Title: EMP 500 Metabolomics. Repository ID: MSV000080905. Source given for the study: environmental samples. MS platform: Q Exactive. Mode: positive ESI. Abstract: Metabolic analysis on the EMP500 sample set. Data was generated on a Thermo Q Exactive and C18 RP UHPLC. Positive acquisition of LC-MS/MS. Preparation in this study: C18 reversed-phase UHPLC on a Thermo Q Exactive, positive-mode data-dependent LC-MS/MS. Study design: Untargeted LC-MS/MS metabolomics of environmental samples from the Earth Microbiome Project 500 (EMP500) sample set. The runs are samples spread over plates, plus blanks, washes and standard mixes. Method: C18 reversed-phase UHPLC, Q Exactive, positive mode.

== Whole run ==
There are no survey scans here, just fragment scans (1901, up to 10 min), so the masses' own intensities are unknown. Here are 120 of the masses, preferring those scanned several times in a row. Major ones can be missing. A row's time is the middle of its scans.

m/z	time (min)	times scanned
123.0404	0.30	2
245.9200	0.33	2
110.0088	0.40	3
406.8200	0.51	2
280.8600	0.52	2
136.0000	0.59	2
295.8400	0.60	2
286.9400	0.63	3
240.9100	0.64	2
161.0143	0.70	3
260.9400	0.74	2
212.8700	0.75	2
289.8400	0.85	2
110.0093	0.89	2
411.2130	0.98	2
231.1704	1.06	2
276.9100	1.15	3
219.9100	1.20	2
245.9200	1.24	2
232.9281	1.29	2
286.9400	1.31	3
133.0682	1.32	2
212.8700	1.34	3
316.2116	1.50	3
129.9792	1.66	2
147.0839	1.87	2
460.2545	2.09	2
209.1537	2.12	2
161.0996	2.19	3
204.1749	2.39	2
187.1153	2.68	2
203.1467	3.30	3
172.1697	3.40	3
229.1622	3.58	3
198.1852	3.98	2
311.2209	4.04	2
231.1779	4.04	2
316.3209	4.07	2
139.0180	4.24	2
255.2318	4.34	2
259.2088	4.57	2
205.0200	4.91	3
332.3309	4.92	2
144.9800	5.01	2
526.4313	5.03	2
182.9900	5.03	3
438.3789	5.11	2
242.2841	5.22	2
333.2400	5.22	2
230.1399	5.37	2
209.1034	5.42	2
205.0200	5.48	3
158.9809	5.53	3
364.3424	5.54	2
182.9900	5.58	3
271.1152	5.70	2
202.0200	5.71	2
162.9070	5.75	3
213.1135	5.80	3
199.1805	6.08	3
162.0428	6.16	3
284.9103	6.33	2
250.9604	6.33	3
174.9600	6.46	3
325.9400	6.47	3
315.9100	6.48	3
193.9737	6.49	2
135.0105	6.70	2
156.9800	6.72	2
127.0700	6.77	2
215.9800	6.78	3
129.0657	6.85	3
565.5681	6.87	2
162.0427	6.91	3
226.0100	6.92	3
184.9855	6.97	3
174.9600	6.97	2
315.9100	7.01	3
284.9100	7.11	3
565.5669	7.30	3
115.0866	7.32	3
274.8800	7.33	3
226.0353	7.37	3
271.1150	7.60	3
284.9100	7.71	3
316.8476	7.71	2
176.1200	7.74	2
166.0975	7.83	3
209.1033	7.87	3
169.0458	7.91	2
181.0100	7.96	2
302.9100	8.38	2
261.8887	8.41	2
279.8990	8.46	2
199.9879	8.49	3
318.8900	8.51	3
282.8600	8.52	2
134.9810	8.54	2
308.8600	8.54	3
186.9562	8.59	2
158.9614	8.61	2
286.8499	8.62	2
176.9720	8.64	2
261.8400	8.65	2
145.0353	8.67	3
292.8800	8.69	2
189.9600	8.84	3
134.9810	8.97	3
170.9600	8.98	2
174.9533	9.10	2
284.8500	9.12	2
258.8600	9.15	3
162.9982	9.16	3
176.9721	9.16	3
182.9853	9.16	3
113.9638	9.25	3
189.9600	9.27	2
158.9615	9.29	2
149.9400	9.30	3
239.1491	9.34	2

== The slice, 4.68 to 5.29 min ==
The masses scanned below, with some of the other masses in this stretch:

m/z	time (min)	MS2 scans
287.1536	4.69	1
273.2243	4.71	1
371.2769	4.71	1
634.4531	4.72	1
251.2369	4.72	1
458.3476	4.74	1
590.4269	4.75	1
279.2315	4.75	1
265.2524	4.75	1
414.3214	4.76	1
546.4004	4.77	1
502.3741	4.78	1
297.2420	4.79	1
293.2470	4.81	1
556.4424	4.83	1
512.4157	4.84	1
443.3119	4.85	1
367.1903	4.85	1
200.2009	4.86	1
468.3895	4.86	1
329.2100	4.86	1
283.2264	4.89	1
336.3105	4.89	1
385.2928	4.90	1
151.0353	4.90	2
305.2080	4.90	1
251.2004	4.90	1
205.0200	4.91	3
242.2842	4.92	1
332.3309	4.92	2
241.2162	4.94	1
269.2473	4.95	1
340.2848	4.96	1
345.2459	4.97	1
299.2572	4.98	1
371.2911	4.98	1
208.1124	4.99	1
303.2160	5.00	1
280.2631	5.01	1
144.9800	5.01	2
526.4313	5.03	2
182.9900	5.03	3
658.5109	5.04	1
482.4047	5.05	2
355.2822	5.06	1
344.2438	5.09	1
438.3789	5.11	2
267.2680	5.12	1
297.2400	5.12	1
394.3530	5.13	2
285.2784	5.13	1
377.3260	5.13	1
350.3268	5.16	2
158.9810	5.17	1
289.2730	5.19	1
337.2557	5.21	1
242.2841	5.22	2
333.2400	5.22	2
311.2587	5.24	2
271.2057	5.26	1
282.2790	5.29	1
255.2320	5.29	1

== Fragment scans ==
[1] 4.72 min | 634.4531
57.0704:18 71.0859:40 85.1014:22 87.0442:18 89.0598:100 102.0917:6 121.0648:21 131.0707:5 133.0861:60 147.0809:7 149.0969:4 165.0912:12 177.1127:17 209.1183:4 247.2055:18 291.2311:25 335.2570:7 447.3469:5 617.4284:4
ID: Composition C33H64NO10+; not identified further. Estimated probability 1.00.
Annotated peaks:
- m/z 617.4284 C33H61O10+ (loss of NH3)
- m/z 335.2570 C21H35O3+
- m/z 291.2311 C19H31O2+
- m/z 247.2055 C17H27O+
- m/z 209.1183 C12H17O3+
- m/z 177.1127 C8H17O4+
- m/z 165.0912 C10H13O2+
- m/z 149.0969 C10H13O+
- m/z 147.0809 C10H11O+
- m/z 133.0861 C6H13O3+
- m/z 131.0707 C6H11O3+
- m/z 121.0648 C8H9O+
- m/z 89.0598 C4H9O2+
- m/z 87.0442 C4H7O2+
- m/z 85.1014 C6H13+
- m/z 71.0859 C5H11+
- m/z 57.0704 C4H9+

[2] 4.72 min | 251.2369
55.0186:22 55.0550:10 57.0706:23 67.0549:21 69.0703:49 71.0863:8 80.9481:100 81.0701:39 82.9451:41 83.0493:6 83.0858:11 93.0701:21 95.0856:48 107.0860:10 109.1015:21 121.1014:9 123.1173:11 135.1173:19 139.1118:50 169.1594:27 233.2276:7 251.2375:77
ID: Composition C17H31O+; not identified further. Estimated probability 0.99.
Annotated peaks:
- m/z 251.2375 C17H31O+ (precursor)
- m/z 233.2276 C17H29+ (loss of H2O)
- m/z 169.1594 C11H21O+ (loss of C6H10)
- m/z 139.1118 C9H15O+
- m/z 135.1173 C10H15+
- m/z 123.1173 C9H15+
- m/z 121.1014 C9H13+
- m/z 109.1015 C8H13+
- m/z 107.0860 C8H11+
- m/z 95.0856 C7H11+
- m/z 93.0701 C7H9+
- m/z 83.0858 C6H11+
- m/z 83.0493 C5H7O+
- m/z 81.0701 C6H9+
- m/z 71.0863 C5H11+
- m/z 69.0703 C5H9+
- m/z 67.0549 C5H7+
- m/z 57.0706 C4H9+
- m/z 55.0550 C4H7+
- m/z 55.0186 C3H3O+

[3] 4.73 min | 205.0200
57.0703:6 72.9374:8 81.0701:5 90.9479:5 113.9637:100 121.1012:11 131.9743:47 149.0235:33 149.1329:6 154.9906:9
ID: Reads as inorganic or metal-containing ion. Estimated probability 0.80.

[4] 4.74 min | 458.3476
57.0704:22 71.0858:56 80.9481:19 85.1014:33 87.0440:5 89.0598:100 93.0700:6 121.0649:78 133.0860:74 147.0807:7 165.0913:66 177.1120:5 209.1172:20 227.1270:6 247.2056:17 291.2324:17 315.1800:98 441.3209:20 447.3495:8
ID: Likely formula C25H44O6 ([M+NH4]+, ion C25H48NO6+). Estimated probability 0.98. Likely class: Benzene and substituted derivatives.
Annotated peaks:
- m/z 441.3209 C25H45O6+ (loss of NH3)
- m/z 315.1800 C16H27O6+
- m/z 247.2056 C17H27O+
- m/z 227.1270 C12H19O4+
- m/z 209.1172 C12H17O3+
- m/z 165.0913 C10H13O2+
- m/z 147.0807 C10H11O+
- m/z 121.0649 C8H9O+
- m/z 93.0700 C7H9+
- m/z 87.0440 C4H7O2+
- m/z 85.1014 C6H13+
- m/z 71.0858 C5H11+
- m/z 57.0704 C4H9+
Candidates for C25H44O6 [M+NH4]+, with the chance of each:
- CCCCCCC(C)(C)c1ccc(OCCOCCOCCOCCOCCO)cc1 (28%)
- CCCCCCCCCc1ccc(OCCOCCOCCOCCOCCO)cc1 (14%)
- none of these (58%)

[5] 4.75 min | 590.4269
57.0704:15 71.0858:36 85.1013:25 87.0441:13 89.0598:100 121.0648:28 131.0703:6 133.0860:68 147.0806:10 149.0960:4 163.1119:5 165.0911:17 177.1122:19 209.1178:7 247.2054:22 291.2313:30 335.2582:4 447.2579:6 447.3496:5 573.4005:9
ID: [M+NH4]+ of C31H56O9; a weak lead is CCCCCCCCCc1ccc(OCCOCCOCCOCCOCCOCCOCCOCCO)cc1 or something close to it. Estimated probability 0.52. Likely class: Phenol ethers.
Annotated peaks:
- m/z 573.4005 C31H57O9+ (loss of NH3)
- m/z 447.3496 C28H47O4+
- m/z 447.2579 C22H39O9+
- m/z 291.2313 C19H31O2+
- m/z 247.2054 C17H27O+
- m/z 209.1178 C12H17O3+
- m/z 165.0911 C10H13O2+
- m/z 163.1119 C11H15O+
- m/z 149.0960 C10H13O+
- m/z 147.0806 C10H11O+
- m/z 131.0703 C6H11O3+
- m/z 121.0648 C8H9O+
- m/z 87.0441 C4H7O2+
- m/z 85.1013 C6H13+
- m/z 71.0858 C5H11+
- m/z 57.0704 C4H9+
Candidates for C31H56O9 [M+NH4]+, with the chance of each:
- CCCCCCCCCc1ccc(OCCOCCOCCOCCOCCOCCOCCOCCO)cc1 (30%)
- CCCCCCC(C)(C)c1ccc(OCCOCCOCCOCCOCCOCCOCCOCCO)cc1 (20%)
- none of these (50%)

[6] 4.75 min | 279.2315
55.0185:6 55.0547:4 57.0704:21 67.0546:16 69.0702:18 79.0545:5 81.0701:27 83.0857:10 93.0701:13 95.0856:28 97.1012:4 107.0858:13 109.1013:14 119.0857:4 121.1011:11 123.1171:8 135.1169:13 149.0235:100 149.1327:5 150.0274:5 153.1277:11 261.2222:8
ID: Composition C18H31O2+; not identified further. Estimated probability 1.00.
Annotated peaks:
- m/z 261.2222 C18H29O+ (loss of H2O)
- m/z 153.1277 C10H17O+
- m/z 149.1327 C11H17+
- m/z 135.1169 C10H15+
- m/z 123.1171 C9H15+
- m/z 121.1011 C9H13+
- m/z 119.0857 C9H11+
- m/z 109.1013 C8H13+
- m/z 107.0858 C8H11+
- m/z 97.1012 C7H13+
- m/z 95.0856 C7H11+
- m/z 93.0701 C7H9+
- m/z 83.0857 C6H11+
- m/z 81.0701 C6H9+
- m/z 79.0545 C6H7+
- m/z 69.0702 C5H9+
- m/z 67.0546 C5H7+
- m/z 57.0704 C4H9+
- m/z 55.0547 C4H7+
- m/z 55.0185 C3H3O+

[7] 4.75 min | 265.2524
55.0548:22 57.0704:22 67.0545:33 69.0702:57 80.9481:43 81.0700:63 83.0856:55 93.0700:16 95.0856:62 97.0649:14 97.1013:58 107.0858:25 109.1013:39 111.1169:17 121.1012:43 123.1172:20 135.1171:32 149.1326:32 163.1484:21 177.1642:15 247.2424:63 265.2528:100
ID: Composition C18H33O+; not identified further. Estimated probability 1.00.
Annotated peaks:
- m/z 265.2528 C18H33O+ (precursor)
- m/z 247.2424 C18H31+ (loss of H2O)
- m/z 177.1642 C13H21+ (loss of C5H12O)
- m/z 163.1484 C12H19+
- m/z 149.1326 C11H17+
- m/z 135.1171 C10H15+
- m/z 123.1172 C9H15+
- m/z 121.1012 C9H13+
- m/z 111.1169 C8H15+
- m/z 109.1013 C8H13+
- m/z 107.0858 C8H11+
- m/z 97.1013 C7H13+
- m/z 97.0649 C6H9O+
- m/z 95.0856 C7H11+
- m/z 93.0700 C7H9+
- m/z 83.0856 C6H11+
- m/z 81.0700 C6H9+
- m/z 69.0702 C5H9+
- m/z 67.0545 C5H7+
- m/z 57.0704 C4H9+
- m/z 55.0548 C4H7+

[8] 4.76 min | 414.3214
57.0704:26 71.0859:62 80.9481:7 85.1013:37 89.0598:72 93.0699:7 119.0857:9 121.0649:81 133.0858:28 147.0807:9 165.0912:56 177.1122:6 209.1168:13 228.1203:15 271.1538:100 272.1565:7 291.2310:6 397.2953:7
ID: [M+NH4]+ of C23H40O5; a weak lead is nonoxynol 4, CCCCCCCCCc1ccc(OCCOCCOCCOCCO)cc1 or something close to it. Estimated probability 0.51.
Annotated peaks:
- m/z 397.2953 C23H41O5+ (loss of NH3)
- m/z 271.1538 C14H23O5+
- m/z 209.1168 C12H17O3+
- m/z 165.0912 C10H13O2+
- m/z 147.0807 C10H11O+
- m/z 121.0649 C8H9O+
- m/z 119.0857 C9H11+
- m/z 93.0699 C7H9+
- m/z 85.1013 C6H13+
- m/z 71.0859 C5H11+
- m/z 57.0704 C4H9+

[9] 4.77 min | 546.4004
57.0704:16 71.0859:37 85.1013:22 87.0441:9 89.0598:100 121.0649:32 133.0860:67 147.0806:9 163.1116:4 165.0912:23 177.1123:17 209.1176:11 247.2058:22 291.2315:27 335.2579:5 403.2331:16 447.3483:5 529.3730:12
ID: [M+NH4]+ of C29H52O8; a weak lead is CCCCCCCCCc1ccc(OCCOCCOCCOCCOCCOCCOCCO)cc1 or something close to it. Estimated probability 0.52.
Annotated peaks:
- m/z 529.3730 C29H53O8+ (loss of NH3)
- m/z 447.3483 C28H47O4+
- m/z 403.2331 C20H35O8+
- m/z 291.2315 C19H31O2+
- m/z 247.2058 C17H27O+
- m/z 209.1176 C12H17O3+
- m/z 165.0912 C10H13O2+
- m/z 163.1116 C11H15O+
- m/z 147.0806 C10H11O+
- m/z 121.0649 C8H9O+
- m/z 87.0441 C4H7O2+
- m/z 85.1013 C6H13+
- m/z 71.0859 C5H11+
- m/z 57.0704 C4H9+
Candidates for C29H52O8 [M+NH4]+, with the chance of each:
- CCCCCCCCCc1ccc(OCCOCCOCCOCCOCCOCCOCCO)cc1 (22%)
- CCCCCCC(C)(C)c1ccc(OCCOCCOCCOCCOCCOCCOCCO)cc1 (18%)
- none of these (60%)

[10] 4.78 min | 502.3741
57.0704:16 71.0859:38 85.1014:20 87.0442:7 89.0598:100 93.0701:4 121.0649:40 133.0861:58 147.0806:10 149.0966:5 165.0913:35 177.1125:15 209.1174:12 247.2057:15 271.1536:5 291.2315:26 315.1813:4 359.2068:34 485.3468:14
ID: Composition C27H52NO7+; not identified further. Estimated probability 1.00. Likely class: Benzene and substituted derivatives.
Annotated peaks:
- m/z 485.3468 C27H49O7+ (loss of NH3)
- m/z 359.2068 C18H31O7+
- m/z 315.1813 C16H27O6+
- m/z 271.1536 C14H23O5+
- m/z 247.2057 C17H27O+
- m/z 209.1174 C12H17O3+
- m/z 165.0913 C10H13O2+
- m/z 149.0966 C10H13O+
- m/z 147.0806 C10H11O+
- m/z 121.0649 C8H9O+
- m/z 93.0701 C7H9+
- m/z 87.0442 C4H7O2+
- m/z 85.1014 C6H13+
- m/z 71.0859 C5H11+
- m/z 57.0704 C4H9+

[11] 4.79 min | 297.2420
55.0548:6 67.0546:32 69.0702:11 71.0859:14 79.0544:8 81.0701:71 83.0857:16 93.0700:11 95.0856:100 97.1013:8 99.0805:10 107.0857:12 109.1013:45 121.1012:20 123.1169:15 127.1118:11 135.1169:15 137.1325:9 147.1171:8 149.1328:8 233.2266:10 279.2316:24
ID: A weak lead: FA 18:1;O2, C18H34O4, [M+H-H2O]+. Estimated probability 0.54.
Annotated peaks:
- m/z 279.2316 C18H31O2+ (loss of H2O)
- m/z 233.2266 C17H29+ (loss of CH2O2 + H2O)
- m/z 149.1328 C11H17+
- m/z 147.1171 C11H15+
- m/z 137.1325 C10H17+
- m/z 135.1169 C10H15+
- m/z 127.1118 C8H15O+
- m/z 123.1169 C9H15+
- m/z 121.1012 C9H13+
- m/z 109.1013 C8H13+
- m/z 107.0857 C8H11+
- m/z 99.0805 C6H11O+
- m/z 97.1013 C7H13+
- m/z 95.0856 C7H11+
- m/z 93.0700 C7H9+
- m/z 83.0857 C6H11+
- m/z 81.0701 C6H9+
- m/z 79.0544 C6H7+
- m/z 71.0859 C5H11+
- m/z 69.0702 C5H9+
- m/z 67.0546 C5H7+
- m/z 55.0548 C4H7+

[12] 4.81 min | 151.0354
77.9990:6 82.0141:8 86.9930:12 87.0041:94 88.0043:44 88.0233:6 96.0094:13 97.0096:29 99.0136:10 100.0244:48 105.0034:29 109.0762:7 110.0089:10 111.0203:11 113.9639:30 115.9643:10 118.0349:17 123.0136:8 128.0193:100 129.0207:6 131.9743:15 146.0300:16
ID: Probably not a sample metabolite as such: magnesium adduct ion, MgC5H7N2O2+. Estimated probability 0.64.

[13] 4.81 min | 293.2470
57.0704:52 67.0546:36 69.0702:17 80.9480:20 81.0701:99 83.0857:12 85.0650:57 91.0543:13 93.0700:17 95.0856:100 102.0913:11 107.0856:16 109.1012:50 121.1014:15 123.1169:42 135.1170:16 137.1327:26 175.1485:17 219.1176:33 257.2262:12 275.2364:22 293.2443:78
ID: Mass differences fit H2O to 275.2364, 2 H2O to 257.2262. Low-mass fragments fit 137.1327 C10H17+, 135.1170 C10H15+, 123.1169 C9H15+, 121.1014 C9H13+, 109.1012 C8H13+, 107.0856 C8H11+, 95.0856 C7H11+, 93.0700 C7H9+, 91.0543 C7H7+, 85.0650 C5H9O+, 83.0857 C6H11+, 81.0701 C6H9+, 69.0702 C5H9+, 67.0546 C5H7+, 57.0704 C4H9+.

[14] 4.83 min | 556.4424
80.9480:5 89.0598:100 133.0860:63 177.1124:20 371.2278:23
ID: [M+NH4]+ of C28H58O9; probably Octaethylene glycol monododecyl ether, CCCCCCCCCCCCOCCOCCOCCOCCOCCOCCOCCOCCO or a near isomer. Estimated probability 0.74. Likely class: Organooxygen compounds.
Annotated peaks:
- m/z 371.2278 C16H35O9+
- m/z 177.1124 C8H17O4+
- m/z 133.0860 C6H13O3+
- m/z 89.0598 C4H9O2+

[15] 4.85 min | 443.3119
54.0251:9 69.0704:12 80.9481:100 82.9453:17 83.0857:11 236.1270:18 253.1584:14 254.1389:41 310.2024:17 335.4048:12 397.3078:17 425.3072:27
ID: Ion formula probably C26H44NaO4+. Another ion of the same compound would help confirm this.

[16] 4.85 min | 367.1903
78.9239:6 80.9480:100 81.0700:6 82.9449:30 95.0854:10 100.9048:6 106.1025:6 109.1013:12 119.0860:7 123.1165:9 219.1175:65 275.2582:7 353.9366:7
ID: Ion formula probably C23H27O4+. Some main peaks are unassigned, so the spectrum may be mixed.

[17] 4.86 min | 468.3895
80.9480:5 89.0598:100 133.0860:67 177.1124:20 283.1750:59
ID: Likely formula C24H50O7 ([M+NH4]+, ion C24H54NO7+). Estimated probability 0.84. Likely class: Organooxygen compounds.
Annotated peaks:
- m/z 283.1750 C12H27O7+
Candidates for C24H50O7 [M+NH4]+, with the chance of each:
- Hexaethylene glycol monododecyl ether, CCCCCCCCCCCCOCCOCCOCCOCCOCCOCCO (38%)
- CCCCCCCCCCC(C)OCCOCCOCCOCCOCCOCCO (in silico) (5%)
- none of these (57%)

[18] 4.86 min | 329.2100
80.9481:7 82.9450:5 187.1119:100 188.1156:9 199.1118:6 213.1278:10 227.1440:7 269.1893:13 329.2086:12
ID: [M+H]+ of C21H28O3; a weak lead is methyl 7-oxodehydroabietate, COC(=O)C1(C)CCCC2(C)c3ccc(C(C)C)cc3C(=O)CC12 or something close to it. Estimated probability 0.51. Likely class: Prenol lipids.
Annotated peaks:
- m/z 329.2086 C21H29O3+ (precursor)
- m/z 269.1893 C19H25O+ (loss of C2H4O2)
- m/z 227.1440 C16H19O+
- m/z 213.1278 C15H17O+
- m/z 199.1118 C14H15O+
- m/z 187.1119 C13H15O+
Candidates for C21H28O3 [M+H]+, with the chance of each:
- methyl 7-oxodehydroabietate, COC(=O)C1(C)CCCC2(C)c3ccc(C(C)C)cc3C(=O)CC12 (36%)
- COC(=O)C1(C)CCCC2(C)c3cc(O)c(C(C)C)cc3C=CC12 (6%)
- C=C(C)c1cc(O)cc2c1CCC1C(C)(C(=O)OC)CCCC21C (5%)
- none of these (53%)

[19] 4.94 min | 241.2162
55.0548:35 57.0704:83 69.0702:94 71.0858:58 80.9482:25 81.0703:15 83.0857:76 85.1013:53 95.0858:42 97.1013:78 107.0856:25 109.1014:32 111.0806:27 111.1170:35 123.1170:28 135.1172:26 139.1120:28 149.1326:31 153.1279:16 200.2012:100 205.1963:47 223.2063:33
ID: Composition C15H29O2+; not identified further. Estimated probability 1.00.
Annotated peaks:
- m/z 223.2063 C15H27O+ (loss of H2O)
- m/z 205.1963 C15H25+ (loss of 2 H2O)
- m/z 153.1279 C10H17O+ (loss of C5H12O)
- m/z 139.1120 C9H15O+
- m/z 123.1170 C9H15+
- m/z 111.1170 C8H15+
- m/z 111.0806 C7H11O+
- m/z 109.1014 C8H13+
- m/z 107.0856 C8H11+
- m/z 97.1013 C7H13+
- m/z 95.0858 C7H11+
- m/z 85.1013 C6H13+
- m/z 83.0857 C6H11+
- m/z 81.0703 C6H9+
- m/z 71.0858 C5H11+
- m/z 69.0702 C5H9+
- m/z 57.0704 C4H9+
- m/z 55.0548 C4H7+

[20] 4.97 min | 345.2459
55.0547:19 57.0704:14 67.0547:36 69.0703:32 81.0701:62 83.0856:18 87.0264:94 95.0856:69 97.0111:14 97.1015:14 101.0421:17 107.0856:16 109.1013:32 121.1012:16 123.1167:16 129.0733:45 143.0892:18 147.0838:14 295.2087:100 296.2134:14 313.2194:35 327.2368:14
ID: Likely formula C19H36O3S ([M+H]+, ion C19H37O3S+). Estimated probability 0.81.
Annotated peaks:
- m/z 327.2368 C19H35O2S+ (loss of H2O)
- m/z 313.2194 C18H33O2S+ (loss of CH4O)
- m/z 295.2087 C18H31OS+
- m/z 147.0838 C7H15OS+
- m/z 143.0892 C8H15S+
- m/z 129.0733 C7H13S+
- m/z 123.1167 C9H15+
- m/z 121.1012 C9H13+
- m/z 109.1013 C8H13+
- m/z 107.0856 C8H11+
- m/z 101.0421 C5H9S+
- m/z 97.1015 C7H13+
- m/z 97.0111 C5H5S+
- m/z 95.0856 C7H11+
- m/z 87.0264 C4H7S+
- m/z 83.0856 C6H11+
- m/z 81.0701 C6H9+
- m/z 69.0703 C5H9+
- m/z 67.0547 C5H7+
- m/z 57.0704 C4H9+
- m/z 55.0547 C4H7+

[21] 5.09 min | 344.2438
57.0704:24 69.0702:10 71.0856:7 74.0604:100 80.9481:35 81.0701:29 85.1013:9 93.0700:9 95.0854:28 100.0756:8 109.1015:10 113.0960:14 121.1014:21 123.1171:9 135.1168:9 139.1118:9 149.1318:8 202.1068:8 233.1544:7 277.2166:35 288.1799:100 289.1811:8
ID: Ion formula probably C18H34NO5+. Estimated probability 0.83.
Annotated peaks:
- m/z 288.1799 C14H26NO5+ (loss of C4H8)
- m/z 233.1544 C15H21O2+
- m/z 202.1068 C9H16NO4+
- m/z 149.1318 C11H17+
- m/z 139.1118 C9H15O+
- m/z 135.1168 C10H15+
- m/z 123.1171 C9H15+
- m/z 121.1014 C9H13+
- m/z 113.0960 C7H13O+
- m/z 109.1015 C8H13+
- m/z 100.0756 C5H10NO+
- m/z 95.0854 C7H11+
- m/z 93.0700 C7H9+
- m/z 85.1013 C6H13+
- m/z 81.0701 C6H9+
- m/z 74.0604 C3H8NO+
- m/z 71.0856 C5H11+
- m/z 69.0702 C5H9+
- m/z 57.0704 C4H9+

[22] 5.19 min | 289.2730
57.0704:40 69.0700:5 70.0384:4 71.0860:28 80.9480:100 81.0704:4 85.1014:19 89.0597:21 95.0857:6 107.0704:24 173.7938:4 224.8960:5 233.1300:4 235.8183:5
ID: Likely formula C17H36O3 ([M+H]+, ion C17H37O3+). This scan alone may not settle the call. Estimated probability 0.80.
Annotated peaks:
- m/z 107.0704 C4H11O3+
- m/z 95.0857 C7H11+
- m/z 85.1014 C6H13+
- m/z 81.0704 C6H9+
- m/z 71.0860 C5H11+
- m/z 69.0700 C5H9+
- m/z 57.0704 C4H9+
Candidates for C17H36O3 [M+H]+, with the chance of each:
- 2-(2-tridecoxyethoxy)ethanol, CCCCCCCCCCCCCOCCOCCO (41%)
- none of these (59%)

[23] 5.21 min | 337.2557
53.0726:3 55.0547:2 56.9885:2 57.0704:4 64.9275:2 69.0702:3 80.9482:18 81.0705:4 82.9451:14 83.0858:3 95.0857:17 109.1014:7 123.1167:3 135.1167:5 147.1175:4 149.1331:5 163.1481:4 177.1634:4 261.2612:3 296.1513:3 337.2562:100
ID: Low-mass fragments fit 163.1481 C12H19+, 149.1331 C11H17+, 147.1175 C11H15+, 135.1167 C10H15+, 123.1167 C9H15+, 109.1014 C8H13+, 95.0857 C7H11+, 83.0858 C6H11+, 81.0705 C6H9+, 69.0702 C5H9+, 57.0704 C4H9+, 55.0547 C4H7+.

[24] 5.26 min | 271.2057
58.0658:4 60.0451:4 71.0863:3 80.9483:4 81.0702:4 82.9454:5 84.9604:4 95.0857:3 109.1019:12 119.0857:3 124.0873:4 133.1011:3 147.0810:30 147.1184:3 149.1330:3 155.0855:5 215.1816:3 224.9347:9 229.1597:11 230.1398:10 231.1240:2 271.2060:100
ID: Ion formula probably C19H27O+. Estimated probability 0.83.
Annotated peaks:
- m/z 271.2060 C19H27O+ (precursor)
- m/z 229.1597 C16H21O+ (loss of C3H6)
- m/z 155.0855 C12H11+
- m/z 149.1330 C11H17+
- m/z 147.0810 C10H11O+
- m/z 133.1011 C10H13+
- m/z 119.0857 C9H11+
- m/z 109.1019 C8H13+
- m/z 95.0857 C7H11+
- m/z 81.0702 C6H9+
- m/z 71.0863 C5H11+

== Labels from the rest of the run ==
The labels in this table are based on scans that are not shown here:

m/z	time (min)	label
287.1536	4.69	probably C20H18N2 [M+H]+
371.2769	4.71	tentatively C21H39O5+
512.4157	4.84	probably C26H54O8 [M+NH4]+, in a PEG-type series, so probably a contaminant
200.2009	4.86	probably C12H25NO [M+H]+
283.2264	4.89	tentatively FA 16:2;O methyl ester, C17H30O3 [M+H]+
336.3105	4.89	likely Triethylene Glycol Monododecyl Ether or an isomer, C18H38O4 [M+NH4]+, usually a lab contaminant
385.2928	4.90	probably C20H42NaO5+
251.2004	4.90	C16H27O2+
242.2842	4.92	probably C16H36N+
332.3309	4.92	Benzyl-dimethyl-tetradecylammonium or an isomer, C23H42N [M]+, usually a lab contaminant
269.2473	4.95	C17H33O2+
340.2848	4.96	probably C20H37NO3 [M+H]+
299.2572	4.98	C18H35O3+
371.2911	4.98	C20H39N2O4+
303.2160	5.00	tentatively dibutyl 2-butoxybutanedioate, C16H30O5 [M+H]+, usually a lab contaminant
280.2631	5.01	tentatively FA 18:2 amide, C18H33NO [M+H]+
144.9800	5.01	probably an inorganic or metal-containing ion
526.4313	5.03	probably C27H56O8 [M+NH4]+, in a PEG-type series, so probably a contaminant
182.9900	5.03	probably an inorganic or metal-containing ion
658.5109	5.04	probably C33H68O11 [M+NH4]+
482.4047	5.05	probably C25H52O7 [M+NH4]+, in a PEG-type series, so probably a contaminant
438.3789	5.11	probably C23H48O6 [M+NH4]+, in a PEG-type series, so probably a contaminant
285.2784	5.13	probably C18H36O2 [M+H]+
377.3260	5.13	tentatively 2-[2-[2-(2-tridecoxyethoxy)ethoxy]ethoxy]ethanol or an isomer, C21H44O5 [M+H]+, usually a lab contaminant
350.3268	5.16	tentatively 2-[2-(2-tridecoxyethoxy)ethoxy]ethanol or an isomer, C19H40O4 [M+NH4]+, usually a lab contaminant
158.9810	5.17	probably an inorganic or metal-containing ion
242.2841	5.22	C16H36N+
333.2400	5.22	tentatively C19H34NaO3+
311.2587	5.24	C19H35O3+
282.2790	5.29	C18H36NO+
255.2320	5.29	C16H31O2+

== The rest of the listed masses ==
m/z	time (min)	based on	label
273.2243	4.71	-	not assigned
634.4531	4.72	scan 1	C33H64NO10+, in a PEG-type series, so probably a contaminant
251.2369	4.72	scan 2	C17H31O+
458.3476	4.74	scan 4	probably C25H44O6 [M+NH4]+, in a PEG-type series, so probably a contaminant
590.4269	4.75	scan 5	tentatively CCCCCCCCCc1ccc(OCCOCCOCCOCCOCCOCCOCCOCCO)cc1 or an isomer, C31H56O9 [M+NH4]+, usually a lab contaminant
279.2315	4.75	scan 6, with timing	probably [M+H-2H2O]+ of the molecule that gives 297.2420 (tentatively FA 18:1;O2)
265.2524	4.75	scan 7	C18H33O+
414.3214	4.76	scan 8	tentatively nonoxynol 4 or an isomer, C23H40O5 [M+NH4]+, usually a lab contaminant
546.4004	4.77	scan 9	tentatively CCCCCCCCCc1ccc(OCCOCCOCCOCCOCCOCCOCCO)cc1 or an isomer, C29H52O8 [M+NH4]+, usually a lab contaminant
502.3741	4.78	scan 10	C27H52NO7+, in a PEG-type series, so probably a contaminant
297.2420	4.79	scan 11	tentatively FA 18:1;O2, C18H34O4 [M+H-H2O]+
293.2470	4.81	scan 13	not assigned
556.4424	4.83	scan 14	likely Octaethylene glycol monododecyl ether or an isomer, C28H58O9 [M+NH4]+, usually a lab contaminant
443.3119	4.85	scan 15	tentatively C26H44NaO4+
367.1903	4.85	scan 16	tentatively C23H27O4+ (the spectrum may be mixed)
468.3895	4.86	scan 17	probably C24H50O7 [M+NH4]+, in a PEG-type series, so probably a contaminant
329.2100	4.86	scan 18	tentatively methyl 7-oxodehydroabietate or an isomer, C21H28O3 [M+H]+
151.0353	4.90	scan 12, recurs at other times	probably a magnesium adduct ion (perhaps background, or a peak's tail)
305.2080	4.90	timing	probably [M+Na]+ of the molecule that gives 283.2264 (tentatively FA 16:2;O methyl ester)
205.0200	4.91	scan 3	probably an inorganic or metal-containing ion
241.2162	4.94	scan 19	C15H29O2+
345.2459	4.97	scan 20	probably C19H36O3S [M+H]+
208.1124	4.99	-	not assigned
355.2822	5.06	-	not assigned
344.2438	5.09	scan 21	tentatively C18H34NO5+
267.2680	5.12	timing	probably [M+H-H2O]+ of the molecule that gives 285.2784 (C18H36O2)
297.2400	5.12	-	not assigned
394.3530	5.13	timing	probably [M+NH4]+ of the molecule that gives 377.3260 (C21H44O5), usually a lab contaminant
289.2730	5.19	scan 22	probably C17H36O3 [M+H]+
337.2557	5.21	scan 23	not assigned
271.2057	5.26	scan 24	tentatively C19H27O+

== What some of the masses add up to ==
- At 4.79 min, 2 masses probably come from one molecule, tentatively FA 18:1;O2 (C18H34O4): 297.2420 [M+H-H2O]+ and 279.2315 [M+H-2H2O]+.
- At 4.89 min, 2 masses probably come from one molecule, tentatively FA 16:2;O methyl ester (C17H30O3): 283.2264 [M+H]+ and 305.2080 [M+Na]+.
- At 5.13 min, 2 masses probably come from one molecule, C18H36O2: 285.2784 [M+H]+ and 267.2680 [M+H-H2O]+.
- At 5.13 min, 2 masses probably come from one molecule, tentatively 2-[2-[2-(2-tridecoxyethoxy)ethoxy]ethoxy]ethanol or an isomer (C21H44O5), usually a lab contaminant: 377.3260 [M+H]+ and 394.3530 [M+NH4]+.